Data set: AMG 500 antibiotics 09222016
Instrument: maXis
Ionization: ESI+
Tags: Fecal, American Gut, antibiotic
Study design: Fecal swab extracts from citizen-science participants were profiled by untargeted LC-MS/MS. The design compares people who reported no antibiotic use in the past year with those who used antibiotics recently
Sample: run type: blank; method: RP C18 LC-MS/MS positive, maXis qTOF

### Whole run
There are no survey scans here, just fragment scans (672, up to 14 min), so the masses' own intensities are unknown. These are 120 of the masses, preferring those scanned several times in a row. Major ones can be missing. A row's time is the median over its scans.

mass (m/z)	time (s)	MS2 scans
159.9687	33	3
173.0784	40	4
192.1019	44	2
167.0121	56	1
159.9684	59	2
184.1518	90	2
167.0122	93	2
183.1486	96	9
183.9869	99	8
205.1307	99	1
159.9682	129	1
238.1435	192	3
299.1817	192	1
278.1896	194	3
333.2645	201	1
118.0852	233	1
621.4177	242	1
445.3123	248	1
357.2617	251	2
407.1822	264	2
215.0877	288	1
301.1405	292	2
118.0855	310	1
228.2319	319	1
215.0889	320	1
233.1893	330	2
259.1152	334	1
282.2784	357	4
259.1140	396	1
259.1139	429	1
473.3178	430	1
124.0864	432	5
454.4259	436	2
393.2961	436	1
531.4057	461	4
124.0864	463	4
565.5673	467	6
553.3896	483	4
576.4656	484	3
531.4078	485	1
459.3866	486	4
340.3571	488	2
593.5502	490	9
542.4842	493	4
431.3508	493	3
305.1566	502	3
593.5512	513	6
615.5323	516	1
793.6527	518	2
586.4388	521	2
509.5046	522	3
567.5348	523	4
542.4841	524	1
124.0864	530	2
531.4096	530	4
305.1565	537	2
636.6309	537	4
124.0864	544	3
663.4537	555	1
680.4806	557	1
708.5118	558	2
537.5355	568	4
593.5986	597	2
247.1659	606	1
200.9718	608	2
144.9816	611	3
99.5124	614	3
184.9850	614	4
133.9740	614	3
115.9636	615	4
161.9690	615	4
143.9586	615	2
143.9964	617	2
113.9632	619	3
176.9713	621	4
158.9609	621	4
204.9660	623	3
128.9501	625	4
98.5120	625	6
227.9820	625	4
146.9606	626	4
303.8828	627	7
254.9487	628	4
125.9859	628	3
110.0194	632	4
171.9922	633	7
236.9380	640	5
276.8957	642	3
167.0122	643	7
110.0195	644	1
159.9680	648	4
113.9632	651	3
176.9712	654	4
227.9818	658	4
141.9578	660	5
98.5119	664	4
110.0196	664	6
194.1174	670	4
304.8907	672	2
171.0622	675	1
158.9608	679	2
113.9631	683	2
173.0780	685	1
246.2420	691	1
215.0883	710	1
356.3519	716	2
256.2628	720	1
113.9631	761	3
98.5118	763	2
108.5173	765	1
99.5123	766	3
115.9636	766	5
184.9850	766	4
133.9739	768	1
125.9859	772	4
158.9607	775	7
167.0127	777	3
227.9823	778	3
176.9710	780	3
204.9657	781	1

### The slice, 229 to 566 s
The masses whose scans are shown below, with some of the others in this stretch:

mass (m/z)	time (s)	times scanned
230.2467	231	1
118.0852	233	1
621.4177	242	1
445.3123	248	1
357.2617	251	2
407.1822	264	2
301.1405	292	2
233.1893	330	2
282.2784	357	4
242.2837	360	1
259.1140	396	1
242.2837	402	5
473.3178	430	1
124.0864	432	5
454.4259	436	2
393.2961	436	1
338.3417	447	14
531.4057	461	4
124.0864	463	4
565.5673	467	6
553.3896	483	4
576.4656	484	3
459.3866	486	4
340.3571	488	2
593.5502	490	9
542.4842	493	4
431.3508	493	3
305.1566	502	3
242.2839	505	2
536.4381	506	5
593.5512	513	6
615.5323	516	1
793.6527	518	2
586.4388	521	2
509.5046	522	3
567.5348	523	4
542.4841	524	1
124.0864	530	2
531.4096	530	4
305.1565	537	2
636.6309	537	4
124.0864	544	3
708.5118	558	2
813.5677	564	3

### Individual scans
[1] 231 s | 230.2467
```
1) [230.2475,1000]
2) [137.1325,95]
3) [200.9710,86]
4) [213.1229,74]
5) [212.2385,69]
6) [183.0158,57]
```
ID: Best ion formula, uncertain: C14H32NO+. A better scan would help confirm this.

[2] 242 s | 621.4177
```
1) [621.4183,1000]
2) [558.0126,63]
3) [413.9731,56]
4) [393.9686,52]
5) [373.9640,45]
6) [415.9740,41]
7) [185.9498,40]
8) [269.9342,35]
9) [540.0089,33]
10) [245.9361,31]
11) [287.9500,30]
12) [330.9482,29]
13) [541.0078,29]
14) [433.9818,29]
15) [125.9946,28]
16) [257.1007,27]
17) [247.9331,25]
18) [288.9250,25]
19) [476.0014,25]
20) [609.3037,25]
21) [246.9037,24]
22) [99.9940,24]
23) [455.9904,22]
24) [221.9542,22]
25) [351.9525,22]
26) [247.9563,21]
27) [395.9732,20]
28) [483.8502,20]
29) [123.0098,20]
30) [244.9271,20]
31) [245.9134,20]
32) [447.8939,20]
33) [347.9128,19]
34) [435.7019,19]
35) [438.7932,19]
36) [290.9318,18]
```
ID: Best ion formula, uncertain: C30H62NaO11+. Another ion of the same compound would help confirm this.

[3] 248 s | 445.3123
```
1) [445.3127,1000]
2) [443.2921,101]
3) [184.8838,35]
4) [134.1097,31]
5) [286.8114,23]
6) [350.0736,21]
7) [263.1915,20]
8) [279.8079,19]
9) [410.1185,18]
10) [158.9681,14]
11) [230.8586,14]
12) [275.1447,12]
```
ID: Best ion formula, uncertain: C22H46NaO7+. Another ion of the same compound would help confirm this.

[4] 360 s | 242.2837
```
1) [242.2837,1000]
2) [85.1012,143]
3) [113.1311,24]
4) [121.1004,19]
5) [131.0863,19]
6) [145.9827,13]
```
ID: Composition C16H36N+; not identified further. Class: Organonitrogen compounds.
Assigned peaks:
m/z 85.1012 C6H13+
m/z 242.2837 C16H36N+ precursor

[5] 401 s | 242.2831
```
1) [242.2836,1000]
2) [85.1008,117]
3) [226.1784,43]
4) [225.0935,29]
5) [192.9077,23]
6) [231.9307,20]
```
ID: Composition C16H36N+; not identified further.
Assigned peaks:
m/z 85.1008 C6H13+
m/z 242.2836 C16H36N+ precursor

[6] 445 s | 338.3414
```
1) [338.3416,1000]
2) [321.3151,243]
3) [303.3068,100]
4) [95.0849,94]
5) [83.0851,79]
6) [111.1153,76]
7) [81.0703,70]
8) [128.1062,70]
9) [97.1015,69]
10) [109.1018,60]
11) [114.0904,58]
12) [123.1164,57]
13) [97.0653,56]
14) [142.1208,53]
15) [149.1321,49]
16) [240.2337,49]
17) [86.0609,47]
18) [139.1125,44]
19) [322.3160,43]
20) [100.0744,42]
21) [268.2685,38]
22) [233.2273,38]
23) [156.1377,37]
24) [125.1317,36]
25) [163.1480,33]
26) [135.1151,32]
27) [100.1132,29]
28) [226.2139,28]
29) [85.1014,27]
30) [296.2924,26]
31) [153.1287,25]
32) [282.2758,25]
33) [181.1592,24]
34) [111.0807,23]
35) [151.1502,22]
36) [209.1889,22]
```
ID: C22H44NO+; most likely C22H43NO as [M+H]+. No structure assigned.
Assigned peaks:
m/z 81.0703 C6H9+
m/z 83.0851 C6H11+
m/z 85.1014 C6H13+
m/z 86.0609 C4H8NO+
m/z 95.0849 C7H11+
m/z 97.0653 C6H9O+
m/z 97.1015 C7H13+
m/z 109.1018 C8H13+
m/z 111.0807 C7H11O+
m/z 114.0904 C6H12NO+
m/z 123.1164 C9H15+
m/z 125.1317 C9H17+
m/z 128.1062 C7H14NO+
m/z 139.1125 C9H15O+
m/z 149.1321 C11H17+
m/z 156.1377 C9H18NO+
m/z 163.1480 C12H19+
m/z 181.1592 C12H21O+
m/z 209.1889 C14H25O+
m/z 321.3151 C22H41O+
m/z 338.3416 C22H44NO+ precursor

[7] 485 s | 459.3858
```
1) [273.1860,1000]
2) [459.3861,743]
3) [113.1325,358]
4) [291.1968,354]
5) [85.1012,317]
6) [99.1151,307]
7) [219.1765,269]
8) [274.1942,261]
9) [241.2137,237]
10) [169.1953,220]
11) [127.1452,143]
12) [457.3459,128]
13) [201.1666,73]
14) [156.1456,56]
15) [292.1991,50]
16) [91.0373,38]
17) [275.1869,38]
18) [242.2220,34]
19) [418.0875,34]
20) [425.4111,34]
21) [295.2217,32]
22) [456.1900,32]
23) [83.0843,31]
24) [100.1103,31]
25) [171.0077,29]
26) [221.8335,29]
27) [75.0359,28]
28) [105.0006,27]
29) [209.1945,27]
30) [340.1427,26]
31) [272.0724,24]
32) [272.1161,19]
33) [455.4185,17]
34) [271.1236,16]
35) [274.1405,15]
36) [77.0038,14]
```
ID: Best ion formula, uncertain: C27H55O3S+. A better scan would help confirm this.

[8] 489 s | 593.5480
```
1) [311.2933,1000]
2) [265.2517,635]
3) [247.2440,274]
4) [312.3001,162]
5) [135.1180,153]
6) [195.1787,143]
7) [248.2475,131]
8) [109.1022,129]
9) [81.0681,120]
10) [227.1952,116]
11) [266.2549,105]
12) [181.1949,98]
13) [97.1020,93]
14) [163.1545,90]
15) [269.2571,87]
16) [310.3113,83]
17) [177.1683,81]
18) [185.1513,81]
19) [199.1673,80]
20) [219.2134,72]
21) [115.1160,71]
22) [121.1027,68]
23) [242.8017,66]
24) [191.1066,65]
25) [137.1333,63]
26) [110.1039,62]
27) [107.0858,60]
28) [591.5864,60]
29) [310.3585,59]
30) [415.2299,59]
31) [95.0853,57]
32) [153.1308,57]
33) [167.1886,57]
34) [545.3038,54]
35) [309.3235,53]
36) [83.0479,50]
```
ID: Composition C38H73O4+; not identified further. Class: Fatty Acyls. A better scan would help confirm this.
Assigned peaks:
m/z 95.0853 C7H11+
m/z 97.1020 C7H13+
m/z 107.0858 C8H11+
m/z 137.1333 C10H17+
m/z 181.1949 C13H25+
m/z 191.1066 C12H15O2+
m/z 265.2517 C18H33O+
m/z 311.2933 C20H39O2+

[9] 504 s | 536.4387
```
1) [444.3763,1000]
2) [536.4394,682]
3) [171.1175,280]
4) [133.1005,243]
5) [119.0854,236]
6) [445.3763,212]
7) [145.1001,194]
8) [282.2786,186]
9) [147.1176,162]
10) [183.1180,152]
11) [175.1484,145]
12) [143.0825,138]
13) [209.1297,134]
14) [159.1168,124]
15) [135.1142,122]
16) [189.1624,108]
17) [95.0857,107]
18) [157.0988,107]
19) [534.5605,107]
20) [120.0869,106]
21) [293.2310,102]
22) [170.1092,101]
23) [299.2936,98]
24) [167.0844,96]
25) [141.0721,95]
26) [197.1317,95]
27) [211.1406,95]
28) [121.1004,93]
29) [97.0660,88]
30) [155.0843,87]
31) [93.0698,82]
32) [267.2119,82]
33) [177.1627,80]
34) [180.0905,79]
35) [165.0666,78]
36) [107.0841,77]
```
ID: Neutral losses: C3H9NO2 to 445.3763.

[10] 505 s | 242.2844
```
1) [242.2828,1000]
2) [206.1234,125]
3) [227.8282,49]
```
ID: Composition C16H36N+; not identified further. A better scan would help confirm this.

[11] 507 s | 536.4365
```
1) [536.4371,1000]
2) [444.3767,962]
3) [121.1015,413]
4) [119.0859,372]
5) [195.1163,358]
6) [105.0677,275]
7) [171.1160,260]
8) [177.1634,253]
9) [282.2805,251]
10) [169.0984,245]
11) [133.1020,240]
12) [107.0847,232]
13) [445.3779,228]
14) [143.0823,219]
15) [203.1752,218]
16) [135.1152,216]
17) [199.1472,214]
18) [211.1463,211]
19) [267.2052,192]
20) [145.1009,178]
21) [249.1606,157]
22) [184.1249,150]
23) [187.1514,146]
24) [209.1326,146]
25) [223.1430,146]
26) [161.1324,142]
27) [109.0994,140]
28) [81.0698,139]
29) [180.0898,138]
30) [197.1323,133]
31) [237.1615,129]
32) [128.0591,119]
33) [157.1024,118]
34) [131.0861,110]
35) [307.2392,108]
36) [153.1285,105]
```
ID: No annotation.

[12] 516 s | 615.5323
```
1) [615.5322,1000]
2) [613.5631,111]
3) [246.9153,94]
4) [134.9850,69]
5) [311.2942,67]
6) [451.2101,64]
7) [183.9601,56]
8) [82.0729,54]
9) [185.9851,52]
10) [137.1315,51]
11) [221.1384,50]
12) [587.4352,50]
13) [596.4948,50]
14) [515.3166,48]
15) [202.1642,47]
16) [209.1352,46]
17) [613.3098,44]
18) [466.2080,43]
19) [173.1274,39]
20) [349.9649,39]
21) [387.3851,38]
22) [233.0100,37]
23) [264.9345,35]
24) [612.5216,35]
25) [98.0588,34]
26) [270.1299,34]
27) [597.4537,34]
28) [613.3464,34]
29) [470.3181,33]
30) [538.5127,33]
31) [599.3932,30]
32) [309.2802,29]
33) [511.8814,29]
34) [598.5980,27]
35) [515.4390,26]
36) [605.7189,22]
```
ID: Best ion formula, uncertain: C38H72NaO4+. Another ion of the same compound would help confirm this.

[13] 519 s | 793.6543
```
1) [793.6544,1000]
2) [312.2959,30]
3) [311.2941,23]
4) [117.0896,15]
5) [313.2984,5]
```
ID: Best ion formula, uncertain: C46H90NaO8+. Another ion of the same compound would help confirm this.

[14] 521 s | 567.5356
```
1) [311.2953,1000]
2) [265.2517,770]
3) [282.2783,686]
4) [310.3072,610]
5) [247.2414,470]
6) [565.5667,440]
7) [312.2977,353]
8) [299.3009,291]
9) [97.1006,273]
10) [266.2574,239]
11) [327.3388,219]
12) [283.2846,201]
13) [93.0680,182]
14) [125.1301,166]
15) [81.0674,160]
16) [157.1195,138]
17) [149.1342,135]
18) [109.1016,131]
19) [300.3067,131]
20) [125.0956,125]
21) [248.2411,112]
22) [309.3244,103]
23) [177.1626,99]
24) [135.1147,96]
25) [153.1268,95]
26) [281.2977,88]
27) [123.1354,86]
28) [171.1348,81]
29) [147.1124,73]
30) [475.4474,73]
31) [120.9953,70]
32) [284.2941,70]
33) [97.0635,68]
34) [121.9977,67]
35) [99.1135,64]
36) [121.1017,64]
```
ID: Composition C36H71O4+; not identified further. Some main peaks are unassigned, so the spectrum may be mixed.

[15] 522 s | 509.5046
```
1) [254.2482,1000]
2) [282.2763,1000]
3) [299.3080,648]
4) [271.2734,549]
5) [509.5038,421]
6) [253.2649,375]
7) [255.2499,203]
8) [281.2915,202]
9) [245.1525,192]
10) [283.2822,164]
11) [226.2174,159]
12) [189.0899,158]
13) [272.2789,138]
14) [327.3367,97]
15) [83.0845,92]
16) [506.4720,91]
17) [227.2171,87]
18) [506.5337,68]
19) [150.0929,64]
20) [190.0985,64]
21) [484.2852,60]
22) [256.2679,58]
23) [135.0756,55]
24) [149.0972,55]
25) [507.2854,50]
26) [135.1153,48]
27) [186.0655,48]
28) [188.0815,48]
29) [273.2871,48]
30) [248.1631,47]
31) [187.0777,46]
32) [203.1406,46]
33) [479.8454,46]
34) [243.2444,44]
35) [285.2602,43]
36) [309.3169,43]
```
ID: Composition C32H65N2O2+; not identified further. A better scan would help confirm this.

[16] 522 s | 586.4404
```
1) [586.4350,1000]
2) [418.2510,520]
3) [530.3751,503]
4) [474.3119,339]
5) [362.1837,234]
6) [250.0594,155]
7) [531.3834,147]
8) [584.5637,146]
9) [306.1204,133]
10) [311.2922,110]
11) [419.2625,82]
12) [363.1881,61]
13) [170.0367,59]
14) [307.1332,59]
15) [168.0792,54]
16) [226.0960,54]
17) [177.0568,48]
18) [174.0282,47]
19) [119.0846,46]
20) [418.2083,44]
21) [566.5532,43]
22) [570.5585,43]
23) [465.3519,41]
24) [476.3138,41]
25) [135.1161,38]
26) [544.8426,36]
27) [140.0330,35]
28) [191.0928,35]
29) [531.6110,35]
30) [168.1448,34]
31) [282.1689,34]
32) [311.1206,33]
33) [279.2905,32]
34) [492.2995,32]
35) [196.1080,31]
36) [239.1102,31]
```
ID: C36H61NO3P+; most likely C36H60NO3P as [M+H]+. No structure assigned. Class: Benzene and substituted derivatives.
Assigned peaks:
m/z 119.0846 C9H11+
m/z 135.1161 C10H15+
m/z 168.0792 C5H15NO3P+
m/z 418.2510 C24H37NO3P+
m/z 474.3119 C28H45NO3P+
m/z 530.3751 C32H53NO3P+
m/z 531.3834 C32H54NO3P+•
m/z 586.4350 C36H61NO3P+ precursor

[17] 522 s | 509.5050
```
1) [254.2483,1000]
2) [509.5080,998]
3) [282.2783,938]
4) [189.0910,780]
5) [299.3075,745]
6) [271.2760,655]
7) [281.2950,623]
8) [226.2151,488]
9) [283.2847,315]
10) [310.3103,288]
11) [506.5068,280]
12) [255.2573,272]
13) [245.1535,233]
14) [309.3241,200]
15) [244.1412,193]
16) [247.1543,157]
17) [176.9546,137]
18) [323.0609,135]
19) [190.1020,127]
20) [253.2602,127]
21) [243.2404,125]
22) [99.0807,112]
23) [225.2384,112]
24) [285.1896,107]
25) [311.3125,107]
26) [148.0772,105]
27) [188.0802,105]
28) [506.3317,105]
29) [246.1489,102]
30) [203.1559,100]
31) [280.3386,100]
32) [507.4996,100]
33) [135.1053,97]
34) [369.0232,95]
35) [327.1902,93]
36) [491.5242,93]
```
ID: Ranked ion formulas (unconfirmed): C32H65N2O2+ 0.48.

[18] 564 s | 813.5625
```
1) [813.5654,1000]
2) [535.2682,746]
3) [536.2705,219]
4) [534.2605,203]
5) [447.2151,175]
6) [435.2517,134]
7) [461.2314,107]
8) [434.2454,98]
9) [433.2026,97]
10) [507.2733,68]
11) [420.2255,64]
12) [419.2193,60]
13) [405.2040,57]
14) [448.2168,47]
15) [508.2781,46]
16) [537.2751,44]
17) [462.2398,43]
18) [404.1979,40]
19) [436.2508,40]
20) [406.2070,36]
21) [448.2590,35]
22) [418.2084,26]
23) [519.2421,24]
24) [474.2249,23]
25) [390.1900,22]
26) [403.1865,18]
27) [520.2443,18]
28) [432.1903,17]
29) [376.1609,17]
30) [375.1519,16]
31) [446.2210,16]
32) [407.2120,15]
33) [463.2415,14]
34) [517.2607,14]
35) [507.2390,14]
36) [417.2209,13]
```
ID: Best ion formula, uncertain: C53H73N4O3+.
Ranked candidates for C53H72N4O3 [M+H]+:
C=CC1=C(C)C2=NC1=CC1=NC(=CC3=C(C)C4=C(O)CC(=C5NC(=C2)C(C)C5CCC(=O)OCC=C(C)CCCC(C)CCCC(C)CCCC(C)C)C4=N3)C(CC)=C1C (0.37)
not listed (0.63)
Assigned peaks:
m/z 420.2255 C25H30N3O3+
m/z 433.2026 C28H25N4O+
m/z 447.2151 C29H27N4O+
m/z 448.2590 C27H34N3O3+
m/z 461.2314 C30H29N4O+
m/z 462.2398 C32H32NO2+
m/z 507.2733 C32H35N4O2+
m/z 534.2605 C33H34N4O3+•
m/z 535.2682 C33H35N4O3+
m/z 813.5654 C53H73N4O3+ precursor

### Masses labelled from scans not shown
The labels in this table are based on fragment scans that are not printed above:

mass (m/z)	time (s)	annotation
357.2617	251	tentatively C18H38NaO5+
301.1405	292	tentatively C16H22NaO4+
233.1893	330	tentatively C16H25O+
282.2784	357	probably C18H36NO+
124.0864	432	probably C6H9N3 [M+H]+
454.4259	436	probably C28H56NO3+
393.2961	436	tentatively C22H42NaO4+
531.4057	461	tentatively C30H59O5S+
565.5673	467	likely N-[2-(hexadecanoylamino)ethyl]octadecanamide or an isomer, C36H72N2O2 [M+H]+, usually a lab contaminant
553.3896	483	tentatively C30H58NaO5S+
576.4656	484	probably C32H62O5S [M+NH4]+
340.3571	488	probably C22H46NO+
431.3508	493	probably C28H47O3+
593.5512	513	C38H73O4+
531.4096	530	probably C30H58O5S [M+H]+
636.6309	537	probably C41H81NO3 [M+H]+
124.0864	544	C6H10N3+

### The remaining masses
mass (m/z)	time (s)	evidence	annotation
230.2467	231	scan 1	tentatively C14H32NO+
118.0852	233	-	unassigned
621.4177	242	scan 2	tentatively C30H62NaO11+
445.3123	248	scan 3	tentatively C22H46NaO7+
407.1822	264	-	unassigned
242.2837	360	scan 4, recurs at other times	C16H36N+ (perhaps background, or a peak's tail)
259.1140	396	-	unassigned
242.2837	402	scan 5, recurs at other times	C16H36N+ (perhaps background, or a peak's tail)
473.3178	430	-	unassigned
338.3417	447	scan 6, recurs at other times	probably C22H43NO [M+H]+ (perhaps background, or a peak's tail)
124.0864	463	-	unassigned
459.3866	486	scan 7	tentatively C27H55O3S+
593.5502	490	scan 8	probably C38H73O4+
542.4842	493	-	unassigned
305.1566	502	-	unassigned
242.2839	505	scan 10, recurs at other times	probably C16H36N+ (perhaps background, or a peak's tail)
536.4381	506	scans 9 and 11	unassigned
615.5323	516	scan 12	tentatively C38H72NaO4+
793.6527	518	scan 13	tentatively C46H90NaO8+
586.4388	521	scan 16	probably C36H60NO3P [M+H]+
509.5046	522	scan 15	probably C32H65N2O2+
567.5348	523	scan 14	probably C36H71O4+ (the spectrum may be mixed)
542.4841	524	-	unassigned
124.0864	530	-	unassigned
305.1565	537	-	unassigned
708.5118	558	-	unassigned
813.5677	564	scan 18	tentatively C53H73N4O3+